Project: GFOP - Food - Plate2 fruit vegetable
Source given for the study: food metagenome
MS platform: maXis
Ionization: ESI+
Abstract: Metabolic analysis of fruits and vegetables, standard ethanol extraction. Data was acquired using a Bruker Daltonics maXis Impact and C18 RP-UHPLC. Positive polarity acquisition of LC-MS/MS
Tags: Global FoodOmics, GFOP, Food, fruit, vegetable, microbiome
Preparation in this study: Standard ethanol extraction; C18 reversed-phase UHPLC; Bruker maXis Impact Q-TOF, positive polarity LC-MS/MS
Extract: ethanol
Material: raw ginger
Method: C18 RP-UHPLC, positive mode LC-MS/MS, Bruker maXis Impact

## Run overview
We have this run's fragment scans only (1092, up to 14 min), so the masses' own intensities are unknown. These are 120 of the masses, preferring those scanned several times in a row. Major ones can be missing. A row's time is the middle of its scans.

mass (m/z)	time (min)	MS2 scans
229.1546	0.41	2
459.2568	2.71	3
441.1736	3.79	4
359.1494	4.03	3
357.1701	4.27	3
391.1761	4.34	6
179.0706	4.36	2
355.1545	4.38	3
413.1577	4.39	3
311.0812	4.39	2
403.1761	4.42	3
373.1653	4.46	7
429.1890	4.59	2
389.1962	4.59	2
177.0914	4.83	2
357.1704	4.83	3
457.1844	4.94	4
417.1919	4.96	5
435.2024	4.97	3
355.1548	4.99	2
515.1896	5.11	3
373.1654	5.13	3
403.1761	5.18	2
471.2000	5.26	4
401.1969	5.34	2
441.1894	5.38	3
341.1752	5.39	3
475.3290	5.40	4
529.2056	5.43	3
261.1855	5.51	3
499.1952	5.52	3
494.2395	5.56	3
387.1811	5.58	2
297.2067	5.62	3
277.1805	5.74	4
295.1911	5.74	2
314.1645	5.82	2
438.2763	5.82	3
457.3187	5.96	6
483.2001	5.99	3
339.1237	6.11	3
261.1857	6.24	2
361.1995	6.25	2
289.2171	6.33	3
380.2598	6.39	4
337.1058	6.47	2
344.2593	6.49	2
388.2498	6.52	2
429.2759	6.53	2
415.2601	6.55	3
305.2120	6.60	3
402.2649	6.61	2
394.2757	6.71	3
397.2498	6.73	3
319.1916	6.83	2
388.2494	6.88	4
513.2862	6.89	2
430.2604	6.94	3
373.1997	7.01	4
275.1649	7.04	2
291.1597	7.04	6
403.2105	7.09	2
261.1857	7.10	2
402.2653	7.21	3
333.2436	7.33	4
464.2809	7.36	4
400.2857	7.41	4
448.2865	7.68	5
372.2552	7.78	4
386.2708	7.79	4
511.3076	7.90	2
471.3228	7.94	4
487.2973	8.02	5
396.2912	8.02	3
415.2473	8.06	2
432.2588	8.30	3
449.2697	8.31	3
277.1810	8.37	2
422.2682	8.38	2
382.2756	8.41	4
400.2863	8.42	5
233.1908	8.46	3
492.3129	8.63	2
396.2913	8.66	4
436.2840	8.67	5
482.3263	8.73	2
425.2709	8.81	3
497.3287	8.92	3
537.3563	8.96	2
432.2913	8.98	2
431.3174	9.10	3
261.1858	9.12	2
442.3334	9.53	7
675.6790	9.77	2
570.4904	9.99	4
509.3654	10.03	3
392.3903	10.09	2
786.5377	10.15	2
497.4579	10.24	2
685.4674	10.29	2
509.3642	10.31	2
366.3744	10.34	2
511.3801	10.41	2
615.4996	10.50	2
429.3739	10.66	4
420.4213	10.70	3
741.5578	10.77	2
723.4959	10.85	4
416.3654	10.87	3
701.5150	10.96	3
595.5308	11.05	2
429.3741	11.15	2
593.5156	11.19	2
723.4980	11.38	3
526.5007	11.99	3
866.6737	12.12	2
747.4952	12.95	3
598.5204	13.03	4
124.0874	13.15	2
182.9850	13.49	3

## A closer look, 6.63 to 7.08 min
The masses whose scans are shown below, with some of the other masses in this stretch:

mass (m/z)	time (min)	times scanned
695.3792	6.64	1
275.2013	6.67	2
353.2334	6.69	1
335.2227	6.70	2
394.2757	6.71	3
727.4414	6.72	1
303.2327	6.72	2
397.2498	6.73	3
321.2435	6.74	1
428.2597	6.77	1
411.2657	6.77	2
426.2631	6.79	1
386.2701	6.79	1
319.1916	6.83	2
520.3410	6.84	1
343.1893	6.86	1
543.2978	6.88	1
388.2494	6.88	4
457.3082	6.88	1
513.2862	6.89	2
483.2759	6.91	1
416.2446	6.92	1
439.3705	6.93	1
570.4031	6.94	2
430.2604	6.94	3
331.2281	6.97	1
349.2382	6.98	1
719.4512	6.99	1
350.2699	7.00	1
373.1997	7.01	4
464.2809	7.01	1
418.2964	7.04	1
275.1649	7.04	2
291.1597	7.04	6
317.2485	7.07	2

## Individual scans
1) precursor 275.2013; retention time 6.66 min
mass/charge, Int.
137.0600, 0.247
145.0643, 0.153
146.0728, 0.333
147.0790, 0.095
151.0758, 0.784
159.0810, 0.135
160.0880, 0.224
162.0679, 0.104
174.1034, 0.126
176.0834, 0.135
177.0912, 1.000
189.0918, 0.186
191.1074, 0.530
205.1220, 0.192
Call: Composition C18H27O2+; not identified further.
Candidates for C18H28O3 [M+H-H2O]+, with the chance of each: CCCCCCCC(O)C=Cc1ccc(OC)c(OC)c1 (in silico): 0.10; other: 0.90
Fragment ions: 205.1220 C13H17O2+ loss of C5H10; 191.1074 C12H15O2+ loss of C6H12; 189.0918 C12H13O2+ loss of C6H14; 177.0912 C11H13O2+ loss of C7H14; 176.0834 C11H12O2+•; 174.1034 C12H14O+•; 162.0679 C10H10O2+•; 160.0880 C11H12O+•; 159.0810 C11H11O+ loss of C7H16O; 151.0758 C9H11O2+ loss of C9H16; 146.0728 C10H10O+•; 145.0643 C10H9O+ loss of C8H18O

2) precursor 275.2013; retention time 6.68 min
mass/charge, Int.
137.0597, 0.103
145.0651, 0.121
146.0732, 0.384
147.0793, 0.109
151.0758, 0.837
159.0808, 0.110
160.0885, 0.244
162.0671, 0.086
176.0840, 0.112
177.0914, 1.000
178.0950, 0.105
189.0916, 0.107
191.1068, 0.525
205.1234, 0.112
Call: Composition C18H27O2+; not identified further.
Candidates for C18H28O3 [M+H-H2O]+, with the chance of each: CCCCCCCC(O)C=Cc1ccc(OC)c(OC)c1 (in silico): 0.10; other: 0.90
Fragment ions: 205.1234 C13H17O2+ loss of C5H10; 191.1068 C12H15O2+ loss of C6H12; 189.0916 C12H13O2+ loss of C6H14; 177.0914 C11H13O2+ loss of C7H14; 176.0840 C11H12O2+•; 160.0885 C11H12O+•; 159.0808 C11H11O+ loss of C7H16O; 151.0758 C9H11O2+ loss of C9H16; 146.0732 C10H10O+•; 145.0651 C10H9O+ loss of C8H18O

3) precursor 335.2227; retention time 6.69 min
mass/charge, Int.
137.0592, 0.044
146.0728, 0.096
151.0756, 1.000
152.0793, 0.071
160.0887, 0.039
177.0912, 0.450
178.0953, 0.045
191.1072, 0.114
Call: Composition C20H31O4+; not identified further.
Fragment ions: 191.1072 C12H15O2+ loss of C8H16O2; 177.0912 C11H13O2+ loss of C9H18O2; 151.0756 C9H11O2+ loss of C11H20O2

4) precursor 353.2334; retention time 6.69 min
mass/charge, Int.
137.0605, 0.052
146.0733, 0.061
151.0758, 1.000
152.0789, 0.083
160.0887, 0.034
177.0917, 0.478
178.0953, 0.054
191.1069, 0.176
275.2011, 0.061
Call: C20H33O5+; most likely C20H32O5 as [M+H]+. No structure assigned. Class: Fatty Acyls.
Candidates for C20H32O5 [M+H]+, with the chance of each: CCCCCC(O)CC(CCc1ccc(OC)c(OC)c1)OC(C)=O: 0.28; CCCCCC(CC(O)CCc1ccc(OC)c(OC)c1)OC(C)=O: 0.10; other: 0.62
Fragment ions: 275.2011 C18H27O2+ loss of C2H6O3; 191.1069 C12H15O2+ loss of C8H18O3; 177.0917 C11H13O2+ loss of C9H20O3; 151.0758 C9H11O2+

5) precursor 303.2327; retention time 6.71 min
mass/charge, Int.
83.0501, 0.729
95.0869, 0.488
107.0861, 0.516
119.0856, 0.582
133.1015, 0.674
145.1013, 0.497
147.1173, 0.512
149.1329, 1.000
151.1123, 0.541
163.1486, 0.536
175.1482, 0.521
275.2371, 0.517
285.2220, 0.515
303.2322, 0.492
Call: Composition C20H31O2+; not identified further.
Fragment ions: 303.2322 C20H31O2+ (precursor); 285.2220 C20H29O+ loss of H2O; 275.2371 C19H31O+ loss of CO; 175.1482 C13H19+ loss of C7H12O2; 163.1486 C12H19+ loss of C8H12O2; 151.1123 C10H15O+ loss of C10H16O; 149.1329 C11H17+ loss of C9H14O2; 147.1173 C11H15+ loss of C9H16O2; 145.1013 C11H13+ loss of C9H18O2; 133.1015 C10H13+ loss of C10H18O2; 119.0856 C9H11+ loss of C11H20O2; 107.0861 C8H11+ loss of C12H20O2; 83.0501 C5H7O+

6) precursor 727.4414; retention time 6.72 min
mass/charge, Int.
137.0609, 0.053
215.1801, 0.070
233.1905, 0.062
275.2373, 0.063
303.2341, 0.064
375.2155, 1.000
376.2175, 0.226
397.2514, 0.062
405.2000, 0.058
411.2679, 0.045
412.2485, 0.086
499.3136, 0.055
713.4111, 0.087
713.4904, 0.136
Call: Appears at about the same time as scan 4, and the two masses fit one molecule, C20H32O5, as [M+H]+ there and [2M+Na]+ here. So this ion is probably C40H64NaO10+.
Fragment ions: 375.2155 C20H32NaO5+; 303.2341 C20H31O2+; 275.2373 C19H31O+; 233.1905 C16H25O+; 215.1801 C16H23+

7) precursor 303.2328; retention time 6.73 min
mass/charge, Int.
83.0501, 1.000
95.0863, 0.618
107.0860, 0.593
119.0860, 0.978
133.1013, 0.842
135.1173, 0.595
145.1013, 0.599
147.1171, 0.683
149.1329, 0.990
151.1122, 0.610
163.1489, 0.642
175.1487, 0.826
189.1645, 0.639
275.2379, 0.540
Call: Composition C20H31O2+; not identified further.
Fragment ions: 275.2379 C19H31O+ loss of CO; 189.1645 C14H21+ loss of C6H10O2; 175.1487 C13H19+ loss of C7H12O2; 163.1489 C12H19+ loss of C8H12O2; 151.1122 C10H15O+ loss of C10H16O; 149.1329 C11H17+ loss of C9H14O2; 147.1171 C11H15+ loss of C9H16O2; 145.1013 C11H13+ loss of C9H18O2; 135.1173 C10H15+ loss of C10H16O2; 133.1013 C10H13+ loss of C10H18O2; 119.0860 C9H11+ loss of C11H20O2; 107.0860 C8H11+ loss of C12H20O2; 95.0863 C7H11+; 83.0501 C5H7O+

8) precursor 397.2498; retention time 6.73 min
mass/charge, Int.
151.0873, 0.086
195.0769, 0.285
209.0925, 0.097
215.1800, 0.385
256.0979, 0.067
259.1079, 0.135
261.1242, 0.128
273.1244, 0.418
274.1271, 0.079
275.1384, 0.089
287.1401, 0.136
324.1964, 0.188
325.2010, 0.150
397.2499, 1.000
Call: Tentative composition C24H33N2O3+.
Fragment ions: 397.2499 C24H33N2O3+ (precursor); 324.1964 C21H26NO2+ loss of C3H7NO; 287.1401 C16H19N2O3+ loss of C8H14; 273.1244 C15H17N2O3+ loss of C9H16; 261.1242 C14H17N2O3+ loss of C10H16; 259.1079 C14H15N2O3+ loss of C10H18; 256.0979 C15H14NO3+ loss of C9H19N; 215.1800 C16H23+ loss of C8H10N2O3; 209.0925 C10H13N2O3+ loss of C14H20; 195.0769 C9H11N2O3+; 151.0873 C8H11N2O+

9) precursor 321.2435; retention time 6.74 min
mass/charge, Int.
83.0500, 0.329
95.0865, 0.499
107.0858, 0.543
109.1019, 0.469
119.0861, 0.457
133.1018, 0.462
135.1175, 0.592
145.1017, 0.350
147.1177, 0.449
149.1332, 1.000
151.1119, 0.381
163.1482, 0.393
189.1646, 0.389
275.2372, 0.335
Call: Composition C20H33O3+; not identified further.
Fragment ions: 275.2372 C19H31O+ loss of CH2O2; 189.1646 C14H21+ loss of C6H12O3; 163.1482 C12H19+ loss of C8H14O3; 151.1119 C10H15O+ loss of C10H18O2; 149.1332 C11H17+ loss of C9H16O3; 147.1177 C11H15+ loss of C9H18O3; 145.1017 C11H13+ loss of C9H20O3; 135.1175 C10H15+ loss of C10H18O3; 133.1018 C10H13+ loss of C10H20O3; 119.0861 C9H11+; 109.1019 C8H13+; 107.0858 C8H11+; 95.0865 C7H11+; 83.0500 C5H7O+

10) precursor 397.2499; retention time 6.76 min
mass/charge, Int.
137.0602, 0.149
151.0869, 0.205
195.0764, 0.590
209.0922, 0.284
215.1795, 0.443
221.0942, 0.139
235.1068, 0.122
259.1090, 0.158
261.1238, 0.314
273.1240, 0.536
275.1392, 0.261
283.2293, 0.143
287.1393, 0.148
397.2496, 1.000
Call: Tentative composition C24H33N2O3+.
Fragment ions: 397.2496 C24H33N2O3+ (precursor); 287.1393 C16H19N2O3+ loss of C8H14; 283.2293 C20H29N+•; 275.1392 C15H19N2O3+ loss of C9H14; 273.1240 C15H17N2O3+ loss of C9H16; 261.1238 C14H17N2O3+ loss of C10H16; 259.1090 C14H15N2O3+ loss of C10H18; 215.1795 C16H23+ loss of C8H10N2O3; 209.0922 C10H13N2O3+ loss of C14H20; 195.0764 C9H11N2O3+; 151.0869 C8H11N2O+

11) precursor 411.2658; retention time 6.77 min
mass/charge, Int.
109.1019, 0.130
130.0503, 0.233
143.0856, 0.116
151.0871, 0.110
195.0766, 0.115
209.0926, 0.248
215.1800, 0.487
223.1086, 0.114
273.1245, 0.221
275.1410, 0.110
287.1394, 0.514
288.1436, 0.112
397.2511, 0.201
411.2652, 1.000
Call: Tentative composition C25H35N2O3+.
Fragment ions: 411.2652 C25H35N2O3+ (precursor); 397.2511 C24H33N2O3+ loss of CH2; 287.1394 C16H19N2O3+ loss of C9H16; 275.1410 C15H19N2O3+ loss of C10H16; 273.1245 C15H17N2O3+ loss of C10H18; 223.1086 C11H15N2O3+ loss of C14H20; 215.1800 C16H23+ loss of C9H12N2O3; 209.0926 C10H13N2O3+; 195.0766 C9H11N2O3+; 151.0871 C8H11N2O+; 143.0856 C11H11+; 130.0503 C5H8NO3+; 109.1019 C8H13+

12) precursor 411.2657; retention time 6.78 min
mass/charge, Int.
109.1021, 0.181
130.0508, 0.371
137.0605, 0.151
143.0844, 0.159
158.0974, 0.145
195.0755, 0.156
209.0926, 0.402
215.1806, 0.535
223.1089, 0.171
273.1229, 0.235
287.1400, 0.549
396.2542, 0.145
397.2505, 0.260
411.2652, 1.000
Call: Tentative composition C25H35N2O3+.
Fragment ions: 411.2652 C25H35N2O3+ (precursor); 397.2505 C24H33N2O3+ loss of CH2; 287.1400 C16H19N2O3+ loss of C9H16; 223.1089 C11H15N2O3+ loss of C14H20; 215.1806 C16H23+ loss of C9H12N2O3; 209.0926 C10H13N2O3+; 158.0974 C11H12N+; 130.0508 C5H8NO3+; 109.1021 C8H13+

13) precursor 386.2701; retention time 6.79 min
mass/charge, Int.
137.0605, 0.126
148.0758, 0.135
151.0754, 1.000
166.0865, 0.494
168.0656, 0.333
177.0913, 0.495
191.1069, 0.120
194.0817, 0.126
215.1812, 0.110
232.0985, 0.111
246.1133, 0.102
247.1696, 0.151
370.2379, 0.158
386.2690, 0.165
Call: C24H36NO3+; most likely C24H35NO3 as [M+H]+. No structure assigned.
Candidates for C24H35NO3 [M+H]+, with the chance of each: COc1ccc(CNCCC(c2ccc(OC(C)C)cc2)C(C)C)cc1OC: 0.06; COc1ccc(C(CCNCc2ccc(OC)c(OC)c2)CCC(C)C)cc1: 0.05; other: 0.89
Fragment ions: 386.2690 C24H36NO3+ (precursor); 370.2379 C23H32NO3+ loss of CH4; 247.1696 C16H23O2+ loss of C8H13NO; 246.1133 C14H16NO3+ loss of C10H20; 232.0985 C13H14NO3+ loss of C11H22; 194.0817 C10H12NO3+ loss of C14H24; 191.1069 C12H15O2+ loss of C12H21NO; 177.0913 C11H13O2+; 168.0656 C8H10NO3+; 166.0865 C9H12NO2+; 151.0754 C9H11O2+; 148.0758 C9H10NO+

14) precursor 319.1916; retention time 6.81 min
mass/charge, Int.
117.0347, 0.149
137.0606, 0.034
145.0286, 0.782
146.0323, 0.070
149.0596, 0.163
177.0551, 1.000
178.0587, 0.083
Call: Tentatively CCCCCCCC(O)=CC(=O)C=Cc1ccc(O)c(OC)c1 or a related isomer (C19H26O4, [M+H]+).
Candidates for C19H26O4 [M+H]+, with the chance of each: CCCCCCCC(O)=CC(=O)C=Cc1ccc(O)c(OC)c1: 0.25; other: 0.75
Fragment ions: 177.0551 C10H9O3+ loss of C9H18O; 149.0596 C9H9O2+ loss of C10H18O2; 145.0286 C9H5O2+ loss of C10H22O2; 117.0347 C8H5O+

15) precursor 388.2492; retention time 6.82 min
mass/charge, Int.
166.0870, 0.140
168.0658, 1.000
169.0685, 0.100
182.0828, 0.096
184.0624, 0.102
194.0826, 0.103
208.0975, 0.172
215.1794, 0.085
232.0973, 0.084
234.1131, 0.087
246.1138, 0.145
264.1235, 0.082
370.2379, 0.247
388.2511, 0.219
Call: C23H34NO4+; most likely C23H33NO4 as [M+H]+. No structure assigned.
Fragment ions: 388.2511 C23H34NO4+ (precursor); 370.2379 C23H32NO3+ loss of H2O; 264.1235 C14H18NO4+ loss of C9H16; 246.1138 C14H16NO3+ loss of C9H18O; 234.1131 C13H16NO3+ loss of C10H18O; 232.0973 C13H14NO3+ loss of C10H20O; 215.1794 C16H23+ loss of C7H11NO4; 208.0975 C11H14NO3+ loss of C12H20O; 194.0826 C10H12NO3+ loss of C13H22O; 168.0658 C8H10NO3+; 166.0870 C9H12NO2+

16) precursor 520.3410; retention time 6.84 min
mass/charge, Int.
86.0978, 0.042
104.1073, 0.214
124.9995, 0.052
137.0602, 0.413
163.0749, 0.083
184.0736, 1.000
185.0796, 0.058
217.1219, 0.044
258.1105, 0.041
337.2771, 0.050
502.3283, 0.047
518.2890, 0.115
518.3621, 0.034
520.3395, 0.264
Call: lysophosphatidylcholine; LPC 18:2; C26H50NO7P; [M+H]+. Double-bond position and branching are not determined.
Fragment ions: 520.3395 C26H51NO7P+ (precursor); 258.1105 C8H21NO6P+; 217.1219 C14H17O2+; 184.0736 C5H15NO4P+; 163.0749 C10H11O2+; 124.9995 C2H6O4P+; 104.1073 C5H14NO+

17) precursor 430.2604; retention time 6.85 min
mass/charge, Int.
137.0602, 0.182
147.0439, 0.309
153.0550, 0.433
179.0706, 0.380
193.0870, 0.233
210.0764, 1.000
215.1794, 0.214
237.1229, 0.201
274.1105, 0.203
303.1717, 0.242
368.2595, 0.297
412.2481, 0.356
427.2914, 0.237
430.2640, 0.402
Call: Tentative composition C25H36NO5+.
Fragment ions: 430.2640 C25H36NO5+ (precursor); 412.2481 C25H34NO4+ loss of H2O; 368.2595 C24H34NO2+ loss of CH2O3; 215.1794 C16H23+; 210.0764 C10H12NO4+; 193.0870 C11H13O3+; 179.0706 C10H11O3+; 153.0550 C8H9O3+; 147.0439 C9H7O2+

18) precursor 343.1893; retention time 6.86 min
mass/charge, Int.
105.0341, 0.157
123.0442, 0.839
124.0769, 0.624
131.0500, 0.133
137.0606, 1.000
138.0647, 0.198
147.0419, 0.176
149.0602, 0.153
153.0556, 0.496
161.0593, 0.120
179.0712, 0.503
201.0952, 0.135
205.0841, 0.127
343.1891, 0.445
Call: Tentative composition C19H28NaO4+.
Fragment ions: 343.1891 C19H28NaO4+ (precursor); 205.0841 C10H14NaO3+ loss of C9H14O; 179.0712 C10H11O3+ loss of C9H17NaO; 161.0593 C10H9O2+ loss of C9H19NaO2; 153.0556 C8H9O3+ loss of C11H19NaO; 149.0602 C9H9O2+ loss of C10H19NaO2; 147.0419 C7H8NaO2+ loss of C12H20O2; 131.0500 C9H7O+; 123.0442 C7H7O2+; 105.0341 C7H5O+

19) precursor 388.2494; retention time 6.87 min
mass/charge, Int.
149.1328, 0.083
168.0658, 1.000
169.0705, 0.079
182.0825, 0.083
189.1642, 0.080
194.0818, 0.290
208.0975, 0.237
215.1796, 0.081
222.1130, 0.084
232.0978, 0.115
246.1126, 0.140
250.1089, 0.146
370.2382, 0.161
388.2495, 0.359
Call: C23H34NO4+; most likely C23H33NO4 as [M+H]+. No structure assigned.
Fragment ions: 388.2495 C23H34NO4+ (precursor); 370.2382 C23H32NO3+ loss of H2O; 250.1089 C13H16NO4+ loss of C10H18; 246.1126 C14H16NO3+ loss of C9H18O; 232.0978 C13H14NO3+ loss of C10H20O; 222.1130 C12H16NO3+ loss of C11H18O; 215.1796 C16H23+ loss of C7H11NO4; 208.0975 C11H14NO3+ loss of C12H20O; 194.0818 C10H12NO3+ loss of C13H22O; 189.1642 C14H21+ loss of C9H13NO4; 182.0825 C9H12NO3+; 168.0658 C8H10NO3+; 149.1328 C11H17+

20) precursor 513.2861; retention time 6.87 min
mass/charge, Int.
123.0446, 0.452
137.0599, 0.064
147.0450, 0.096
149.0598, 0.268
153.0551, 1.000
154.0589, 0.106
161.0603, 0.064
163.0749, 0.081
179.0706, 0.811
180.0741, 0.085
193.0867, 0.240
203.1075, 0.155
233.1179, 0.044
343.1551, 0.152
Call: Composition C30H41O7+; not identified further.
Fragment ions: 343.1551 C20H23O5+ loss of C10H18O2; 233.1179 C14H17O3+; 203.1075 C13H15O2+; 193.0867 C11H13O3+; 179.0706 C10H11O3+; 163.0749 C10H11O2+; 161.0603 C10H9O2+; 153.0551 C8H9O3+; 149.0598 C9H9O2+; 147.0450 C9H7O2+; 123.0446 C7H7O2+

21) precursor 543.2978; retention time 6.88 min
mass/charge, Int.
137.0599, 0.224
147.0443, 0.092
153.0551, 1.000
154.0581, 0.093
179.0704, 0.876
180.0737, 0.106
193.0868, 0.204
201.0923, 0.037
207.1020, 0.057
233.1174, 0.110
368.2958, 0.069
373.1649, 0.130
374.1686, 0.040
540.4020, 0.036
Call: Fragments with one fitting formula: 153.0551 C8H9O3+.

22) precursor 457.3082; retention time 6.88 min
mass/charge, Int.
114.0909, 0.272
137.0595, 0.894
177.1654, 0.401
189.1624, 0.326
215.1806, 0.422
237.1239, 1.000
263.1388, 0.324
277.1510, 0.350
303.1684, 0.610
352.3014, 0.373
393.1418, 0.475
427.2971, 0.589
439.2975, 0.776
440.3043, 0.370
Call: Neutral losses: H2O to 439.2975, CH2O to 427.2971. Ranked ion formulas (unconfirmed): C27H41N2O4+ 0.60. Top candidate: [M+H]+ of C27H40N2O4. Assuming C27H41N2O4+: assigned product ions: 439.2975 C27H39N2O3+, 427.2971 C26H39N2O3+, 352.3014 C25H38N+, 263.1388 C14H19N2O3+, 237.1239 C12H17N2O3+, 215.1806 C16H23+, 114.0909 C6H12NO+.

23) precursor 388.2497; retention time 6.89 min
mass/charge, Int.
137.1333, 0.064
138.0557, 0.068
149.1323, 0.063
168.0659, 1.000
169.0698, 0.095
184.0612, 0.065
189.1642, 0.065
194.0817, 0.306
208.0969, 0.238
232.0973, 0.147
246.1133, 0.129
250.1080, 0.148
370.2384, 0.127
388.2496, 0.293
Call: C23H34NO4+; most likely C23H33NO4 as [M+H]+. No structure assigned.
Fragment ions: 388.2496 C23H34NO4+ (precursor); 370.2384 C23H32NO3+ loss of H2O; 250.1080 C13H16NO4+ loss of C10H18; 246.1133 C14H16NO3+ loss of C9H18O; 232.0973 C13H14NO3+ loss of C10H20O; 208.0969 C11H14NO3+ loss of C12H20O; 194.0817 C10H12NO3+ loss of C13H22O; 189.1642 C14H21+ loss of C9H13NO4; 184.0612 C8H10NO4+; 168.0659 C8H10NO3+; 149.1323 C11H17+; 138.0557 C7H8NO2+; 137.1333 C10H17+

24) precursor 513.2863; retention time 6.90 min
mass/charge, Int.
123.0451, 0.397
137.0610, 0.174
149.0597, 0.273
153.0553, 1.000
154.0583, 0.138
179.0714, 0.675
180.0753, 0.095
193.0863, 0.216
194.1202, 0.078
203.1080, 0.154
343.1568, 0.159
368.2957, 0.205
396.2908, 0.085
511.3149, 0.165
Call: Composition C30H41O7+; not identified further.
Fragment ions: 203.1080 C13H15O2+; 193.0863 C11H13O3+; 179.0714 C10H11O3+; 153.0553 C8H9O3+; 149.0597 C9H9O2+; 123.0451 C7H7O2+

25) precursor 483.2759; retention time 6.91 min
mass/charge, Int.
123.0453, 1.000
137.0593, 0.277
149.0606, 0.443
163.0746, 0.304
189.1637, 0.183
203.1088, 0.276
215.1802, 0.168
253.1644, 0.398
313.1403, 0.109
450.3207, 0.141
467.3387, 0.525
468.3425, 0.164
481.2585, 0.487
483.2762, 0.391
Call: No annotation.

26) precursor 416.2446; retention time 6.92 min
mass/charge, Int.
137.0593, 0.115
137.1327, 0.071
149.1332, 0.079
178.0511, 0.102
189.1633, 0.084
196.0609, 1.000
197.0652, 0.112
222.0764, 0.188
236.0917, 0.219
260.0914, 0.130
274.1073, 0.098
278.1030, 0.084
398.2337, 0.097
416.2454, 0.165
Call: Formula C24H33NO5 ([M+H]+), rings plus double bonds: 9. No structure assigned.
Fragment ions: 416.2454 C24H34NO5+ (precursor); 398.2337 C24H32NO4+ loss of H2O; 278.1030 C14H16NO5+ loss of C10H18; 274.1073 C15H16NO4+ loss of C9H18O; 260.0914 C14H14NO4+ loss of C10H20O; 236.0917 C12H14NO4+ loss of C12H20O; 222.0764 C11H12NO4+ loss of C13H22O; 196.0609 C9H10NO4+; 189.1633 C14H21+; 178.0511 C9H8NO3+; 149.1332 C11H17+; 137.1327 C10H17+

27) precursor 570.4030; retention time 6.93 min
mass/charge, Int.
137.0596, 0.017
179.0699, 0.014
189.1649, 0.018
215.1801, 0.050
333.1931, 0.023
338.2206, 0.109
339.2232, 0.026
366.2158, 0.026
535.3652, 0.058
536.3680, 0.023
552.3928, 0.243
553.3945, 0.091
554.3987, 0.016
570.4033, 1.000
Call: Tentative composition C32H52N5O4+.
Fragment ions: 570.4033 C32H52N5O4+ (precursor); 552.3928 C32H50N5O3+ loss of H2O; 535.3652 C32H47N4O3+ loss of H2O + NH3; 366.2158 C17H28N5O4+; 338.2206 C16H28N5O3+; 333.1931 C17H25N4O3+; 215.1801 C16H23+; 189.1649 C14H21+; 179.0699 C10H11O3+

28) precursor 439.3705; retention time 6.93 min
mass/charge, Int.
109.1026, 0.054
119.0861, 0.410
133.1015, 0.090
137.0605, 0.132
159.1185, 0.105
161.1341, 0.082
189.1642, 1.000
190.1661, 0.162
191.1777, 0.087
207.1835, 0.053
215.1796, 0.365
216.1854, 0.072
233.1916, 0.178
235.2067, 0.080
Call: Fragments with one fitting formula: 133.1015 C10H13+, 119.0861 C9H11+. Ranked ion formulas (unconfirmed): C29H47N2O+ 0.25.

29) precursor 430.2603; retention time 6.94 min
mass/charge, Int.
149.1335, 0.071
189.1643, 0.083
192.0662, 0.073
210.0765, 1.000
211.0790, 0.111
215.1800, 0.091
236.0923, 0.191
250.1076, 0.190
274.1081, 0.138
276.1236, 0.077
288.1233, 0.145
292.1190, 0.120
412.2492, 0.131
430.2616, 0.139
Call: Composition C25H36NO5+; not identified further.
Fragment ions: 430.2616 C25H36NO5+ (precursor); 412.2492 C25H34NO4+ loss of H2O; 292.1190 C15H18NO5+ loss of C10H18; 288.1233 C16H18NO4+ loss of C9H18O; 276.1236 C15H18NO4+ loss of C10H18O; 274.1081 C15H16NO4+ loss of C10H20O; 250.1076 C13H16NO4+ loss of C12H20O; 236.0923 C12H14NO4+ loss of C13H22O; 215.1800 C16H23+; 210.0765 C10H12NO4+; 192.0662 C10H10NO3+; 189.1643 C14H21+; 149.1335 C11H17+

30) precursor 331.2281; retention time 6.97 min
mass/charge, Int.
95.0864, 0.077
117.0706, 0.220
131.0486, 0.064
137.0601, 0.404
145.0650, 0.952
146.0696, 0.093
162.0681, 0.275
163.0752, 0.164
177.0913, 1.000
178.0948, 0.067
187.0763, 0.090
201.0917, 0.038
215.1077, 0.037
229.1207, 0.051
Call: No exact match. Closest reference: 6-Gingerol, CCCCCC(O)CC(=O)CCc1ccc(O)c(OC)c1 ([M+H-H2O]+ 277.1798), shifted by +54.0470 (+C4H6). That gives C21H31O3+. The formula is firmer than the structure.
Fragment ions: 215.1077 C14H15O2+ loss of C7H16O; 177.0913 C11H13O2+ loss of C10H18O; 163.0752 C10H11O2+ loss of C11H20O; 162.0681 C10H10O2+•; 145.0650 C10H9O+ loss of C11H22O2; 131.0486 C9H7O+; 117.0706 C9H9+

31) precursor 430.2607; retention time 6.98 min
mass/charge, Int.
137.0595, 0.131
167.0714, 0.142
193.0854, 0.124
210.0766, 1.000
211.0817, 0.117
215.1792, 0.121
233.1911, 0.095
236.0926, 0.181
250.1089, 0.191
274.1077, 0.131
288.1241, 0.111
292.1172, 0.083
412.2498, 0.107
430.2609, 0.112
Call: Composition C25H36NO5+; not identified further.
Fragment ions: 430.2609 C25H36NO5+ (precursor); 412.2498 C25H34NO4+ loss of H2O; 288.1241 C16H18NO4+ loss of C9H18O; 274.1077 C15H16NO4+ loss of C10H20O; 250.1089 C13H16NO4+ loss of C12H20O; 236.0926 C12H14NO4+ loss of C13H22O; 233.1911 C16H25O+ loss of C9H11NO4; 215.1792 C16H23+; 210.0766 C10H12NO4+; 167.0714 C9H11O3+

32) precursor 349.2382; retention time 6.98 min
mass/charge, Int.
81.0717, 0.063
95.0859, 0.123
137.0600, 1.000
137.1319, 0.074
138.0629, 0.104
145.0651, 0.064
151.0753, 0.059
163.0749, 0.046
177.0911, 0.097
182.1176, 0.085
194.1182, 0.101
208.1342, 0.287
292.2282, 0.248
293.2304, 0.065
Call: Composition C21H33O4+; not identified further. Another ion of the same compound would help confirm this.
Fragment ions: 177.0911 C11H13O2+ loss of C10H20O2; 163.0749 C10H11O2+ loss of C11H22O2; 151.0753 C9H11O2+ loss of C12H22O2; 145.0651 C10H9O+; 137.1319 C10H17+; 95.0859 C7H11+

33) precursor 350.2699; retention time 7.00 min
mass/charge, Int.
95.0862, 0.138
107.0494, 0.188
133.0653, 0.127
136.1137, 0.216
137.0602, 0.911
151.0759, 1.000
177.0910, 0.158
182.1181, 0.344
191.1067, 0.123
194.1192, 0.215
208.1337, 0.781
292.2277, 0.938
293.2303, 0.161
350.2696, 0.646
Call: C21H36NO3+; most likely C21H35NO3 as [M+H]+. No structure assigned.
Fragment ions: 350.2696 C21H36NO3+ (precursor); 292.2277 C18H30NO2+ loss of C3H6O; 208.1337 C12H18NO2+ loss of C9H18O; 191.1067 C12H15O2+ loss of C9H21NO; 182.1181 C10H16NO2+ loss of C11H20O; 177.0910 C11H13O2+ loss of C10H23NO; 151.0759 C9H11O2+ loss of C12H25NO; 133.0653 C9H9O+; 107.0494 C7H7O+; 95.0862 C7H11+

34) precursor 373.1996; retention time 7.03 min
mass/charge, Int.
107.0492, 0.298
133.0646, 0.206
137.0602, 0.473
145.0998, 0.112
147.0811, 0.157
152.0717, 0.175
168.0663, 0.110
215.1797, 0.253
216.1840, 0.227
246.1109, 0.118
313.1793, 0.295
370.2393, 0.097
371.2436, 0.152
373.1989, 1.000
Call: [M+Na]+ of C20H30O5; best candidate, uncertain: Andrographolide, C=C1CCC2C(C)(CO)C(O)CCC2(C)C1CC=C1C(=O)OCC1O.
Candidates for C20H30O5 [M+Na]+, with the chance of each: Andrographolide, C=C1CCC2C(C)(CO)C(O)CCC2(C)C1CC=C1C(=O)OCC1O: 0.57; CC(=O)OC1C=CC(=O)C2(CC(=O)OC2CC(C)CCCC(C)C)C1: 0.07; other: 0.36
Fragment ions: 373.1989 C20H30NaO5+ (precursor); 313.1793 C18H26NaO3+ loss of C2H4O2; 215.1797 C16H23+ loss of C4H7NaO5; 147.0811 C10H11O+; 133.0646 C9H9O+; 107.0492 C7H7O+

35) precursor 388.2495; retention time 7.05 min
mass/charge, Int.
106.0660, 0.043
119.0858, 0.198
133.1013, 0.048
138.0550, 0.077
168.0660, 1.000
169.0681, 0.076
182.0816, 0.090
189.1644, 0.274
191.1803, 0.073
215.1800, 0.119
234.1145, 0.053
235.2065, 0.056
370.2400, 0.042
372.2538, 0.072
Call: C23H34NO4+; most likely C23H33NO4 as [M+H]+. No structure assigned.
Candidates for C23H33NO4 [M+H]+, with the chance of each: CJ-21, CC=CC1C(C)=CC2CC(C)CCC2C1(C)C(O)=C1C(=O)C(CO)N(C)C1=O: 0.20; CC=CC1C(C)=CC2CCC(C)CC2C1(C)C(O)=C1C(=O)C(CO)N(C)C1=O: 0.17; Cissetin, CC=CC1C=CC2CC(C)CCC2C1(C)C(O)=C1C(=O)C(C(C)O)N(C)C1=O: 0.06; other: 0.57
Fragment ions: 370.2400 C23H32NO3+ loss of H2O; 235.2065 C16H27O+ loss of C7H7NO3; 215.1800 C16H23+ loss of C7H11NO4; 191.1803 C14H23+ loss of C9H11NO4; 189.1644 C14H21+ loss of C9H13NO4; 182.0816 C9H12NO3+; 168.0660 C8H10NO3+; 138.0550 C7H8NO2+; 133.1013 C10H13+; 119.0858 C9H11+; 106.0660 C7H8N+

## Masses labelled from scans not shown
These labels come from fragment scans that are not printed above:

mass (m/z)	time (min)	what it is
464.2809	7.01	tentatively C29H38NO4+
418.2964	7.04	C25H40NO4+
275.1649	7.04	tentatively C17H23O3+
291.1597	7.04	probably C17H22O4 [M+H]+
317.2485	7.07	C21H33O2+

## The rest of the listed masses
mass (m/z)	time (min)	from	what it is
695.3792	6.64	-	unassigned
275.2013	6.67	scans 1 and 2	C18H27O2+
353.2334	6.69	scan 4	probably C20H32O5 [M+H]+
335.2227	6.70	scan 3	C20H31O4+
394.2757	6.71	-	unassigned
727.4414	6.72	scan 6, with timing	probably [2M+Na]+ of the molecule that gives 353.2334 (C20H32O5)
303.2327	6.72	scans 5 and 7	C20H31O2+
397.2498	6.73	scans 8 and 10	tentatively C24H33N2O3+
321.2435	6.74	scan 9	C20H33O3+
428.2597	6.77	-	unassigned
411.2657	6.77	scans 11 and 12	tentatively C25H35N2O3+
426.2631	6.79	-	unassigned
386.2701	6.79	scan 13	probably C24H35NO3 [M+H]+
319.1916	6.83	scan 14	tentatively CCCCCCCC(O)=CC(=O)C=Cc1ccc(O)c(OC)c1 or an isomer, C19H26O4 [M+H]+
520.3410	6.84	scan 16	LPC 18:2, C26H50NO7P [M+H]+
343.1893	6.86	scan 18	tentatively C19H28NaO4+
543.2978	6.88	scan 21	unassigned
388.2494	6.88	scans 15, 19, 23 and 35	probably C23H33NO4 [M+H]+
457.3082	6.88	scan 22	unassigned
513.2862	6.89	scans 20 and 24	C30H41O7+
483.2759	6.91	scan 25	unassigned
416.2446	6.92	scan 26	probably C24H33NO5 [M+H]+
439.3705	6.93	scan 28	unassigned
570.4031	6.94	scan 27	tentatively C32H52N5O4+
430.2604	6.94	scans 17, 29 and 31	tentatively C25H36NO5+
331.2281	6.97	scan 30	C21H31O3+
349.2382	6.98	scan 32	probably C21H33O4+
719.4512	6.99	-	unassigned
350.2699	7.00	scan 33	probably C21H35NO3 [M+H]+
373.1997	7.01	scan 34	tentatively Andrographolide, C20H30O5 [M+Na]+

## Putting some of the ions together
- At 6.69 min, 2 masses probably come from one molecule, C20H32O5: 353.2334 [M+H]+ and 727.4414 [2M+Na]+.